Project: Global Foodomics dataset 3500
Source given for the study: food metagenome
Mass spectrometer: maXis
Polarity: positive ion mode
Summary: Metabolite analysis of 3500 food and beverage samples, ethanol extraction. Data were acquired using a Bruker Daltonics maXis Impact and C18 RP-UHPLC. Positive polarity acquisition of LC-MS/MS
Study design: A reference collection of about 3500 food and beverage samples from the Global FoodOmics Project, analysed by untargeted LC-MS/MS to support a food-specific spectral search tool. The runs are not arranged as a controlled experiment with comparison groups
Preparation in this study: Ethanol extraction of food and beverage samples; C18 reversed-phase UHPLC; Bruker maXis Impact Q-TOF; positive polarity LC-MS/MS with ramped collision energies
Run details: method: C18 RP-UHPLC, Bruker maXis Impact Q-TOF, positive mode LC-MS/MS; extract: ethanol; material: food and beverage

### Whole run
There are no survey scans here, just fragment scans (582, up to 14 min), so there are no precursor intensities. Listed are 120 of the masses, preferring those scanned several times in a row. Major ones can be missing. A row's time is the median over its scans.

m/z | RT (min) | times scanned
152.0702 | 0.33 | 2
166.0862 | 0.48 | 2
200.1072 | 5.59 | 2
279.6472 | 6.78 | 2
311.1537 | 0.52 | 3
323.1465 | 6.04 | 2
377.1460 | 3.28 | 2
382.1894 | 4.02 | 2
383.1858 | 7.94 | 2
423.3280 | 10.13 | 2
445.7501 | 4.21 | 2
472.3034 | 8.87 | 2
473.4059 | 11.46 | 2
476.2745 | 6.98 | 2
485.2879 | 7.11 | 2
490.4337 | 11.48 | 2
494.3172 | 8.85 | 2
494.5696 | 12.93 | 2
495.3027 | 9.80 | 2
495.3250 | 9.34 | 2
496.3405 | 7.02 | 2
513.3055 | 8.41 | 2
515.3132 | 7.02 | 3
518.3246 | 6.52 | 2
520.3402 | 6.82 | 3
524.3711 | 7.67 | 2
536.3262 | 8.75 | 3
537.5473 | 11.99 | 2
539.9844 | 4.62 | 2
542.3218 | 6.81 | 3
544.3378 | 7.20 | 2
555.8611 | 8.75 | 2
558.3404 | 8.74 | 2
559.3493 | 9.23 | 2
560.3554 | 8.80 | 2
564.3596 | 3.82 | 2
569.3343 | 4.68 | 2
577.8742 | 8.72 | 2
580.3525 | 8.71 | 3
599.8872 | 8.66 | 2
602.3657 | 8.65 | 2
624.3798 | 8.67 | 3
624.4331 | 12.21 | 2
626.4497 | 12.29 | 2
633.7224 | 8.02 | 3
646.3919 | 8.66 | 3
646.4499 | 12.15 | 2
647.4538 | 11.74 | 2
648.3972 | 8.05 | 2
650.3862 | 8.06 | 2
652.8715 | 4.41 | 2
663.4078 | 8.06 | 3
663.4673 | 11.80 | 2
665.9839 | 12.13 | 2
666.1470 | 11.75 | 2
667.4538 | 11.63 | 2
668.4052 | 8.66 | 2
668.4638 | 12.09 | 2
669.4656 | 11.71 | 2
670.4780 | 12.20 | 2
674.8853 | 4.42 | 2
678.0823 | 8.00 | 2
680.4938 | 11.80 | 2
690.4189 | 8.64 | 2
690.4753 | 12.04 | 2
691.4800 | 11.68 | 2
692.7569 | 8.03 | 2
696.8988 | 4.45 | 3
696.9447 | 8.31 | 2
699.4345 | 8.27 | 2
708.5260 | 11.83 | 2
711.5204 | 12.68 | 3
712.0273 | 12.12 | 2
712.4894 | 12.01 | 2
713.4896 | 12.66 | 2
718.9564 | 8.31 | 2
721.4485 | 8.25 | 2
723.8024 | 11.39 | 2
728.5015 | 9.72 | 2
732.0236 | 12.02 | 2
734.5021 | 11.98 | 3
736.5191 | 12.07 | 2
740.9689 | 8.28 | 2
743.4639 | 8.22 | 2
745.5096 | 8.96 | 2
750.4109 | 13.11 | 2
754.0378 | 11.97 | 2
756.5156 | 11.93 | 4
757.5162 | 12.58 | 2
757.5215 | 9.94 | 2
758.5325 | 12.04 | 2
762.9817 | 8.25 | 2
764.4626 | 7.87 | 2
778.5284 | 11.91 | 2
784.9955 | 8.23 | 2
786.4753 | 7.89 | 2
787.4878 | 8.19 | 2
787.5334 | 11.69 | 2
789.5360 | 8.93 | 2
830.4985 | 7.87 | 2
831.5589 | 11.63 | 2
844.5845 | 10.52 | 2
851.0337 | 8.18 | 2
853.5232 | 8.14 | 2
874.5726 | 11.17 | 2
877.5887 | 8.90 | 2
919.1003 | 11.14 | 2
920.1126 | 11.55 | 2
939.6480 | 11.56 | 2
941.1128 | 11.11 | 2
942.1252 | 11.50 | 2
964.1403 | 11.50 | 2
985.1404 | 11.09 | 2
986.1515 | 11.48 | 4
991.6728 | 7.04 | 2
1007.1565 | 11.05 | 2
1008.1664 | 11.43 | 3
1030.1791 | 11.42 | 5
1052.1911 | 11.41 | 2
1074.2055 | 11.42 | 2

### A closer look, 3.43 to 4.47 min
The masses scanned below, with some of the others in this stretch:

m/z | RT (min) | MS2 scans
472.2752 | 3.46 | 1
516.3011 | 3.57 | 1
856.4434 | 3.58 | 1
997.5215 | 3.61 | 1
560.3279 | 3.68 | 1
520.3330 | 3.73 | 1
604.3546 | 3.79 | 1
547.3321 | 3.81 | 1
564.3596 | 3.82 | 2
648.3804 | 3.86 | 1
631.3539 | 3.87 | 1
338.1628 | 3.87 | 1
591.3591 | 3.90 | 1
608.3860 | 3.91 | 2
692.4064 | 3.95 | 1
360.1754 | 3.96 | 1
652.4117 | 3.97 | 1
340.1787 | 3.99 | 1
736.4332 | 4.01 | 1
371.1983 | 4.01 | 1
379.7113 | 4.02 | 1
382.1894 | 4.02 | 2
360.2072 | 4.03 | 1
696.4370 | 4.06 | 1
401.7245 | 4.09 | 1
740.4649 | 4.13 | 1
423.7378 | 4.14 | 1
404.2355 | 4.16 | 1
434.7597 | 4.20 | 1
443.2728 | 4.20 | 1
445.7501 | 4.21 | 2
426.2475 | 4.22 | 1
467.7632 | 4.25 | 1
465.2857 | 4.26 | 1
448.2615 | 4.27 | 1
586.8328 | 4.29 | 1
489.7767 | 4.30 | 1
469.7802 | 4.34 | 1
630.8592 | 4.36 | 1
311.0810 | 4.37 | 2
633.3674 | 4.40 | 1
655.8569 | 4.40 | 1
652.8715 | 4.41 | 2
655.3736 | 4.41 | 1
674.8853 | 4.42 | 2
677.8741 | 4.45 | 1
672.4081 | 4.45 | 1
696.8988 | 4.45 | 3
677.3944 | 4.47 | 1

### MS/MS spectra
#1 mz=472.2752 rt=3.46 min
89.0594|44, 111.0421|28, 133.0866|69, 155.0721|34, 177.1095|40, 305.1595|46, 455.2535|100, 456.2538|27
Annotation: Ion formula C20H42NO11+; adduct and structure open. A better scan would help confirm this.

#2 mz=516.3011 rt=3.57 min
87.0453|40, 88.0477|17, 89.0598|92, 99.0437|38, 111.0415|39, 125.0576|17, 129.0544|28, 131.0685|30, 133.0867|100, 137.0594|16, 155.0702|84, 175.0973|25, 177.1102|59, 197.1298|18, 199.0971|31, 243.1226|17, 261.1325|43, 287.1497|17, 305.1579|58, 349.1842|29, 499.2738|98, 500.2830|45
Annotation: Ion C22H46NO12+, likely [M+NH4]+ of C22H42O12; structure open. A better scan would help confirm this. (p = 0.83).
Chance of each structure for C22H42O12 [M+NH4]+:
  OCCOCCOCCOCCOC1COC2C(OCCOCCOCCOCCO)COC12 0.28
  O=C(CCCCC(=O)OCCOCCOCCOCCO)OCCOCCOCCOCCO 0.13
  something else 0.59
Annotated peaks:
  89.0598 = C4H9O2+
  99.0437 = C5H7O2+
  129.0544 = C6H9O3+
  137.0594 = C8H9O2+
  155.0702 = C8H11O3+
  199.0971 = C10H15O4+
  243.1226 = C12H19O5+
  261.1325 = C12H21O6+
  499.2738 = C22H43O12+ loss of NH3

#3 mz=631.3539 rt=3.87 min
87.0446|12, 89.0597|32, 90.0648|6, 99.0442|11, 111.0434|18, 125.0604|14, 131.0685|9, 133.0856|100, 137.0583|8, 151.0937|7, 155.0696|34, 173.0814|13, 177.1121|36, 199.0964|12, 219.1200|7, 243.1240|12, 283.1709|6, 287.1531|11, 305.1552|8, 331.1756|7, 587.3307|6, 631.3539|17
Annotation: Ion C28H55O15+, likely [M+H]+ of C28H54O15; structure open. (p = 0.74).
Chance of each structure for C28H54O15 [M+H]+:
  OCCOCCOCCOCCOCCOCCOC1COC2C(OCCOCCOCCOCCOCCO)COC12 (in silico) 0.05
  O=C(O)CCCCC(=O)OCCOCCOCCOCCOCCOCCOCCOCCOCCOCCOCCO 0.04
  O=C(CCCCC(=O)OCCOCCOCCOCCOCCOCCO)OCCOCCOCCOCCOCCO (in silico) 0.03
  something else 0.88
Annotated peaks:
  87.0446 = C4H7O2+
  89.0597 = C4H9O2+
  99.0442 = C5H7O2+
  111.0434 = C6H7O2+
  125.0604 = C7H9O2+
  155.0696 = C8H11O3+
  173.0814 = C8H13O4+
  177.1121 = C8H17O4+
  199.0964 = C10H15O4+
  331.1756 = C16H27O7+
  631.3539 = C28H55O15+ (precursor)

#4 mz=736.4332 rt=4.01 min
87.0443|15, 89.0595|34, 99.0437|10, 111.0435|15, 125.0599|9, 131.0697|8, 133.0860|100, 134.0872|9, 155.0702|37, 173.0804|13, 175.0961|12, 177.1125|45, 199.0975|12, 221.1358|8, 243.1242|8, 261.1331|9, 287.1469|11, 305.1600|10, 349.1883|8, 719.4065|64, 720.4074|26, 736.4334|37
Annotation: Ion formula probably C32H66NO17+. (p = 0.56).
Annotated peaks:
  87.0443 = C4H7O2+
  89.0595 = C4H9O2+
  99.0437 = C5H7O2+
  111.0435 = C6H7O2+
  125.0599 = C7H9O2+
  131.0697 = C6H11O3+
  155.0702 = C8H11O3+
  173.0804 = C8H13O4+
  175.0961 = C8H15O4+
  177.1125 = C8H17O4+
  261.1331 = C12H21O6+
  305.1600 = C14H25O7+
  719.4065 = C32H63O17+ loss of NH3
  736.4334 = C32H66NO17+ (precursor)

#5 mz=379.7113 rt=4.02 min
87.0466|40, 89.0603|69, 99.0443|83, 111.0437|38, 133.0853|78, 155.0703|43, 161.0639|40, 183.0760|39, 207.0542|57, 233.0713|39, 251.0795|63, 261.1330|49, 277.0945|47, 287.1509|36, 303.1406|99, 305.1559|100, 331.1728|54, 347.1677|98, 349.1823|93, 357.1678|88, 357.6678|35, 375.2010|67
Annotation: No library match. No formula scored well. Fragments with one fitting formula: 155.0703 C8H11O3+, 111.0437 C6H7O2+, 99.0443 C5H7O2+.

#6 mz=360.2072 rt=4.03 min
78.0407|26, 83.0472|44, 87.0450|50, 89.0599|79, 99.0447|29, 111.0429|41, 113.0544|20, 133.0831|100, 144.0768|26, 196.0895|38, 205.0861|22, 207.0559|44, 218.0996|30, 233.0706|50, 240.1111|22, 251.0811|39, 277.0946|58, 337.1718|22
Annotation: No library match. No formula scored well. Fragments with one fitting formula: 144.0768 C5H10N3O2+, 89.0599 C4H9O2+. Possible markers: 89.0599 (polyethylene glycol unit).

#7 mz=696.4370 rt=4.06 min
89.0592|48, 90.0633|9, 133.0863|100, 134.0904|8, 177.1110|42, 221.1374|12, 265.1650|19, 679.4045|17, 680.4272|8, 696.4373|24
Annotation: [M+NH4]+ of C30H62O16, probably HO-PEG15-OH, OCCOCCOCCOCCOCCOCCOCCOCCOCCOCCOCCOCCOCCOCCOCCO. (p = 0.74). Class: Organooxygen compounds.
Chance of each structure for C30H62O16 [M+NH4]+:
  HO-PEG15-OH, OCCOCCOCCOCCOCCOCCOCCOCCOCCOCCOCCOCCOCCOCCOCCO 0.74
  something else 0.26
Annotated peaks:
  89.0592 = C4H9O2+
  177.1110 = C8H17O4+
  221.1374 = C10H21O5+
  265.1650 = C12H25O6+
  696.4373 = C30H66NO16+ (precursor)

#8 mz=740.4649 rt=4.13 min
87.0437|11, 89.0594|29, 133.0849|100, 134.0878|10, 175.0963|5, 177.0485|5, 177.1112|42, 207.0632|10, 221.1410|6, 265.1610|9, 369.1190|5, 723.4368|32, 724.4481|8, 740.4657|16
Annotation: [M+NH4]+ of C32H66O17; best candidate, uncertain: HO-PEG16-OH, OCCOCCOCCOCCOCCOCCOCCOCCOCCOCCOCCOCCOCCOCCOCCOCCO. (p = 0.68). Class: Organooxygen compounds.
Chance of each structure for C32H66O17 [M+NH4]+:
  HO-PEG16-OH, OCCOCCOCCOCCOCCOCCOCCOCCOCCOCCOCCOCCOCCOCCOCCOCCO 0.68
  something else 0.32
Annotated peaks:
  87.0437 = C4H7O2+
  89.0594 = C4H9O2+
  175.0963 = C8H15O4+
  177.1112 = C8H17O4+
  723.4368 = C32H67O17+ loss of NH3
  740.4657 = C32H70NO17+ (precursor)

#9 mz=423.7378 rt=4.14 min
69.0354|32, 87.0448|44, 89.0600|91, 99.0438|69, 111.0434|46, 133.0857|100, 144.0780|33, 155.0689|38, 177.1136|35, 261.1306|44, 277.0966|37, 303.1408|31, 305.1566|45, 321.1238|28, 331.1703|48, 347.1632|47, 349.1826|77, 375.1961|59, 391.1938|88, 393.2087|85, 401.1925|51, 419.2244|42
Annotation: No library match. No formula scored well. Fragments with one fitting formula: 99.0438 C5H7O2+, 89.0600 C4H9O2+. Possible markers: 89.0600 (polyethylene glycol unit).

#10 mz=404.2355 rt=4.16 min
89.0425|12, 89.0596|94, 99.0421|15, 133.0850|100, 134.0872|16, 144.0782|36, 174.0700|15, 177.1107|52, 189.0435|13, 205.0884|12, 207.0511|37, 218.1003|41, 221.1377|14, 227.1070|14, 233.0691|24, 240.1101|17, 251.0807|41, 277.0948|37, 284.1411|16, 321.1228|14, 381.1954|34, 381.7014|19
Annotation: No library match. No formula scored well. Fragments with one fitting formula: 89.0596 C4H9O2+. Possible markers: 89.0596 (polyethylene glycol unit).

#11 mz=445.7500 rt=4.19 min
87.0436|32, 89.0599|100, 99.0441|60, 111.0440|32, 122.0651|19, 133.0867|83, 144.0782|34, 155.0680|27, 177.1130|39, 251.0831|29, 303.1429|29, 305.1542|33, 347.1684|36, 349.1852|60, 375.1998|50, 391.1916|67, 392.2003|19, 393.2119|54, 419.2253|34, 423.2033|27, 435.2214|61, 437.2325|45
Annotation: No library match. No formula scored well. Fragments with one fitting formula: 111.0440 C6H7O2+, 99.0441 C5H7O2+, 89.0599 C4H9O2+, 87.0436 C4H7O2+. Possible markers: 89.0599 (polyethylene glycol unit).

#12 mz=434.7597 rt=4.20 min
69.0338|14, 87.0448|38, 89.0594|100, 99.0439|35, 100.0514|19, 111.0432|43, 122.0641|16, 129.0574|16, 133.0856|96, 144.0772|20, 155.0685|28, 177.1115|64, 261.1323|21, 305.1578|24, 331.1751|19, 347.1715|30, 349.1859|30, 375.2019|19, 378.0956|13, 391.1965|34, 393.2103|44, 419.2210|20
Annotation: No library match. No formula scored well. Fragments with one fitting formula: 99.0439 C5H7O2+, 89.0594 C4H9O2+, 69.0338 C4H5O+. Possible markers: 89.0594 (polyethylene glycol unit).

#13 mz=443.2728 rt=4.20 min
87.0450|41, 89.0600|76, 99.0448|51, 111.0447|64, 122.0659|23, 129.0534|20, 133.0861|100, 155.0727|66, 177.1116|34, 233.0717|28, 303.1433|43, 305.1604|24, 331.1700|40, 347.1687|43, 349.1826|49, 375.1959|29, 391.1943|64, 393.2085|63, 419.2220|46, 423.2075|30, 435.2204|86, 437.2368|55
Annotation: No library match. No formula scored well. Fragments with one fitting formula: 89.0600 C4H9O2+. Possible markers: 89.0600 (polyethylene glycol unit).

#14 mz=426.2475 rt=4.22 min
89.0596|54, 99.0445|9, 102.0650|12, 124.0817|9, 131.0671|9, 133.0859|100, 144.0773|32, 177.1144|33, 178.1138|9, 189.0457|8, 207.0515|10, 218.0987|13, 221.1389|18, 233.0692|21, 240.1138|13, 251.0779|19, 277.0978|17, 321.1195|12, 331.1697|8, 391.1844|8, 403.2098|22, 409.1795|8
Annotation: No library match. No formula scored well. Fragments with one fitting formula: 89.0596 C4H9O2+. Possible markers: 89.0596 (polyethylene glycol unit).

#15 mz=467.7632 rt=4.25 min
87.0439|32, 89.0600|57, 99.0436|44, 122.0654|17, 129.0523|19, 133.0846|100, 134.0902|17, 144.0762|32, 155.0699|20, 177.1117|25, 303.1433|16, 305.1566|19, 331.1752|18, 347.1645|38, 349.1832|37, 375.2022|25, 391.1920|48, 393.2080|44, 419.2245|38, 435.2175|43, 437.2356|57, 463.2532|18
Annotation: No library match. No formula scored well. Fragments with one fitting formula: 155.0699 C8H11O3+, 144.0762 C5H10N3O2+, 99.0436 C5H7O2+, 89.0600 C4H9O2+, 87.0439 C4H7O2+. Possible markers: 89.0600 (polyethylene glycol unit).

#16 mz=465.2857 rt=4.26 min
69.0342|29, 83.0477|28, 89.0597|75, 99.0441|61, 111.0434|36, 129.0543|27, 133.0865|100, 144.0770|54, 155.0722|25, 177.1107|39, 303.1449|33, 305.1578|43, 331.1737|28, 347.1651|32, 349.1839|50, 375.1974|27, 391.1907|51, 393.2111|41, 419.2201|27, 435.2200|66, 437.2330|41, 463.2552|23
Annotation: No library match. No formula scored well. Fragments with one fitting formula: 129.0543 C6H9O3+, 99.0441 C5H7O2+, 89.0597 C4H9O2+. Possible markers: 89.0597 (polyethylene glycol unit).

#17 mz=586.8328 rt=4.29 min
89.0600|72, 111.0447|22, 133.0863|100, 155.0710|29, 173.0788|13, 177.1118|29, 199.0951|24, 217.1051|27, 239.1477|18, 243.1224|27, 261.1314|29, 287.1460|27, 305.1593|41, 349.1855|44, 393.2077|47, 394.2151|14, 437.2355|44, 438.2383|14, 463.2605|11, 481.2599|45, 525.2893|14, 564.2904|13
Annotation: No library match. No formula scored well. Fragments with one fitting formula: 89.0600 C4H9O2+. Possible markers: 89.0600 (polyethylene glycol unit).

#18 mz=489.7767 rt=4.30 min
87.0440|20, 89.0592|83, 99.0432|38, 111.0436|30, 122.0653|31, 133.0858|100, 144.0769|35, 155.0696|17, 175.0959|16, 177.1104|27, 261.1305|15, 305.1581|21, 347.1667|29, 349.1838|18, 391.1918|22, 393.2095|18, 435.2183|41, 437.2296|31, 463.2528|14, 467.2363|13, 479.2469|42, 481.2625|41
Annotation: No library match. No formula scored well. Fragments with one fitting formula: 144.0769 C5H10N3O2+, 111.0436 C6H7O2+, 89.0592 C4H9O2+, 87.0440 C4H7O2+. Possible markers: 89.0592 (polyethylene glycol unit).

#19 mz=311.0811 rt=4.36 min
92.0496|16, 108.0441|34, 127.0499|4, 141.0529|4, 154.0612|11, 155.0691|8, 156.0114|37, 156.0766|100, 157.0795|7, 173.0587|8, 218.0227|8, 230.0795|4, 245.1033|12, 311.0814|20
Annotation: [M+H]+ of C12H14N4O4S, probably Sulfadimethoxine, COc1cc(NS(=O)(=O)c2ccc(N)cc2)nc(OC)n1. (p = 0.79). Class: Benzene and substituted derivatives.
Chance of each structure for C12H14N4O4S [M+H]+:
  Sulfadimethoxine, COc1cc(NS(=O)(=O)c2ccc(N)cc2)nc(OC)n1 0.79
  sulphamoprine, COc1cc(OC)nc(NS(=O)(=O)c2ccc(N)cc2)n1 0.09
  Sulfadoxine, COc1ncnc(NS(=O)(=O)c2ccc(N)cc2)c1OC 0.05
  something else 0.07
Annotated peaks:
  92.0496 = C6H6N+
  108.0441 = C6H6NO+
  154.0612 = C6H8N3O2+ loss of C6H7NO2S
  156.0114 = C6H6NO2S+ loss of C6H9N3O2
  156.0766 = C6H10N3O2+ loss of C6H5NO2S
  218.0227 = C6H8N3O4S+ loss of C6H7N
  245.1033 = C12H13N4O2+ loss of H2O2S
  311.0814 = C12H15N4O4S+ (precursor)

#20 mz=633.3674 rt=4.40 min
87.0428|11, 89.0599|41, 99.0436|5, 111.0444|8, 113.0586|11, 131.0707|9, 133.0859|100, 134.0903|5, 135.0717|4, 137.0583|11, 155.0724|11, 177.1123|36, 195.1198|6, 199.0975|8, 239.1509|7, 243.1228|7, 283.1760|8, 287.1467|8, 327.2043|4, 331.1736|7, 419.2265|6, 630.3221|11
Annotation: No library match. No formula scored well. Fragments with one fitting formula: 111.0444 C6H7O2+, 99.0436 C5H7O2+, 89.0599 C4H9O2+. Possible markers: 89.0599 (polyethylene glycol unit).

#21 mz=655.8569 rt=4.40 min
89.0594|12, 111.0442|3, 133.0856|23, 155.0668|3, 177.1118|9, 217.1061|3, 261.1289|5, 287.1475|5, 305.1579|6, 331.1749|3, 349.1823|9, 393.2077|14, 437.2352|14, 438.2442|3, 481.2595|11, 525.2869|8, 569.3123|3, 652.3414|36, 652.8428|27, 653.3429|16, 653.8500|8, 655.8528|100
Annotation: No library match. No formula scored well. Fragments with one fitting formula: 111.0442 C6H7O2+, 89.0594 C4H9O2+. Possible markers: 89.0594 (polyethylene glycol unit).

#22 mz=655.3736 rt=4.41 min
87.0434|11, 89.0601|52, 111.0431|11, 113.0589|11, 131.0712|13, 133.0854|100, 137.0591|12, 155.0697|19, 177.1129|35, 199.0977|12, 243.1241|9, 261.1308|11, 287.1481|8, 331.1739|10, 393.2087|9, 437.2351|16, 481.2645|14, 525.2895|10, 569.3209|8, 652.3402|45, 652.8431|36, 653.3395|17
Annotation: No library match. No formula scored well. Fragments with one fitting formula: 155.0697 C8H11O3+, 89.0601 C4H9O2+, 87.0434 C4H7O2+. Possible markers: 89.0601 (polyethylene glycol unit).

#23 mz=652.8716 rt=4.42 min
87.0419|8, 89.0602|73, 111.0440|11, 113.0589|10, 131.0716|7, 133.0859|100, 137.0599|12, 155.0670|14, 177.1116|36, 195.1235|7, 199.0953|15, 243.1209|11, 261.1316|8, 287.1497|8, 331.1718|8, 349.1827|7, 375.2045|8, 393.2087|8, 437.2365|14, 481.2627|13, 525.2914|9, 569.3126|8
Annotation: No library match. No formula scored well. Fragments with one fitting formula: 137.0599 C8H9O2+, 111.0440 C6H7O2+.

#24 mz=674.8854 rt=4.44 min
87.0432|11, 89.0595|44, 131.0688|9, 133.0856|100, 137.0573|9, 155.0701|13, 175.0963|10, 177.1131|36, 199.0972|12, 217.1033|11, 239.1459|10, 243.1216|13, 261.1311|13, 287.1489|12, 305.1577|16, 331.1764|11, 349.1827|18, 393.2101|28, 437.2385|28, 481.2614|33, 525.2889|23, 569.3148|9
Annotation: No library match. No formula scored well. Fragments with one fitting formula: 155.0701 C8H11O3+, 89.0595 C4H9O2+. Possible markers: 89.0595 (polyethylene glycol unit).

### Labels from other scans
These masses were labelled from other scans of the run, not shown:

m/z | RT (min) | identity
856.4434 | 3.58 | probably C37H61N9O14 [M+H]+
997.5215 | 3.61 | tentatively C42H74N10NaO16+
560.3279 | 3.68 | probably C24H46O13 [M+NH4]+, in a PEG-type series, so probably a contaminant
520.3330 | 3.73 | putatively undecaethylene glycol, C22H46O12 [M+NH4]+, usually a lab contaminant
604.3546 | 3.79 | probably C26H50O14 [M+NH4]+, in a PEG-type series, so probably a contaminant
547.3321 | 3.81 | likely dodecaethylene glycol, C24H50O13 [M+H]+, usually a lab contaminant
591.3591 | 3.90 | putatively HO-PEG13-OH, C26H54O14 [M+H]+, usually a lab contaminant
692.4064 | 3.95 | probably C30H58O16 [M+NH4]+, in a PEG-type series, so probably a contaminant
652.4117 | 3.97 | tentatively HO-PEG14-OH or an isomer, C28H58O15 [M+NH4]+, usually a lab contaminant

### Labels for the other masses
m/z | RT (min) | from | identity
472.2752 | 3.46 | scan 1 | probably C20H42NO11+, in a PEG-type series, so probably a contaminant
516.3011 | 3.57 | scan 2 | probably C22H42O12 [M+NH4]+, in a PEG-type series, so probably a contaminant
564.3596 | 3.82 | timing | probably [M+NH4]+ of the molecule that gives 547.3321 (likely dodecaethylene glycol), usually a lab contaminant
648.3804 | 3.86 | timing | probably [M+NH4]+ of the molecule that gives 631.3539 (C28H54O15)
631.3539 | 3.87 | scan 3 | probably C28H54O15 [M+H]+
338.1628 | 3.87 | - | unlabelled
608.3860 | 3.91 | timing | probably [M+NH4]+ of the molecule that gives 591.3591 (putatively HO-PEG13-OH), usually a lab contaminant
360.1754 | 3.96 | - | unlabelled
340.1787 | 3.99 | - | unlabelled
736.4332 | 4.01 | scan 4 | tentatively C32H66NO17+, in a PEG-type series, so probably a contaminant
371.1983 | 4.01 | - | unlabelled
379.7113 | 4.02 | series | probably an ethoxylated polymer, in a series 44.026 Da apart in neutral mass
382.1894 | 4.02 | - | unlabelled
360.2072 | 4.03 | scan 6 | unlabelled
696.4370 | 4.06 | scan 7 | likely HO-PEG15-OH, C30H62O16 [M+NH4]+, usually a lab contaminant
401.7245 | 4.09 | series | probably an ethoxylated polymer, in a series 44.026 Da apart in neutral mass
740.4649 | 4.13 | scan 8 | tentatively HO-PEG16-OH, C32H66O17 [M+NH4]+, usually a lab contaminant
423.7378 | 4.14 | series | probably an ethoxylated polymer, in a series 44.026 Da apart in neutral mass
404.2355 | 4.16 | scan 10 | unlabelled
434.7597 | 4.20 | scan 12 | unlabelled
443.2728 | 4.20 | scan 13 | unlabelled
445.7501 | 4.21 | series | probably an ethoxylated polymer, in a series 44.026 Da apart in neutral mass
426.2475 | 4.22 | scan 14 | unlabelled
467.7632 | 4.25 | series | probably an ethoxylated polymer, in a series 44.026 Da apart in neutral mass
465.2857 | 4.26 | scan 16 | unlabelled
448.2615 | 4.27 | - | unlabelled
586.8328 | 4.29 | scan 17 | unlabelled
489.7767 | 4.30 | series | probably an ethoxylated polymer, in a series 44.026 Da apart in neutral mass
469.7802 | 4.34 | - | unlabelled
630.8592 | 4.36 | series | probably an ethoxylated polymer, in a series 44.026 Da apart in neutral mass
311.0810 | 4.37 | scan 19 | likely Sulfadimethoxine, C12H14N4O4S [M+H]+, often an added standard
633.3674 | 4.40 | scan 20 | unlabelled
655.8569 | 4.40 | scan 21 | unlabelled
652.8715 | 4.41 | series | probably an ethoxylated polymer, in a series 44.026 Da apart in neutral mass
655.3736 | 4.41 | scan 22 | unlabelled
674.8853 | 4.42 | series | probably an ethoxylated polymer, in a series 44.026 Da apart in neutral mass
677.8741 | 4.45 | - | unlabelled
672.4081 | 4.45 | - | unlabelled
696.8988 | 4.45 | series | probably an ethoxylated polymer, in a series 44.026 Da apart in neutral mass
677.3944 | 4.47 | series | probably an ethoxylated polymer, in a series 44.026 Da apart in neutral mass

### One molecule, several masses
- At 3.81 min, 2 masses probably come from one molecule, likely dodecaethylene glycol (C24H50O13), usually a lab contaminant: 547.3321 [M+H]+ and 564.3596 [M+NH4]+.
- At 3.87 min, 2 masses probably come from one molecule, C28H54O15: 631.3539 [M+H]+ and 648.3804 [M+NH4]+.
- At 3.90 min, 2 masses probably come from one molecule, putatively HO-PEG13-OH (C26H54O14), usually a lab contaminant: 591.3591 [M+H]+ and 608.3860 [M+NH4]+.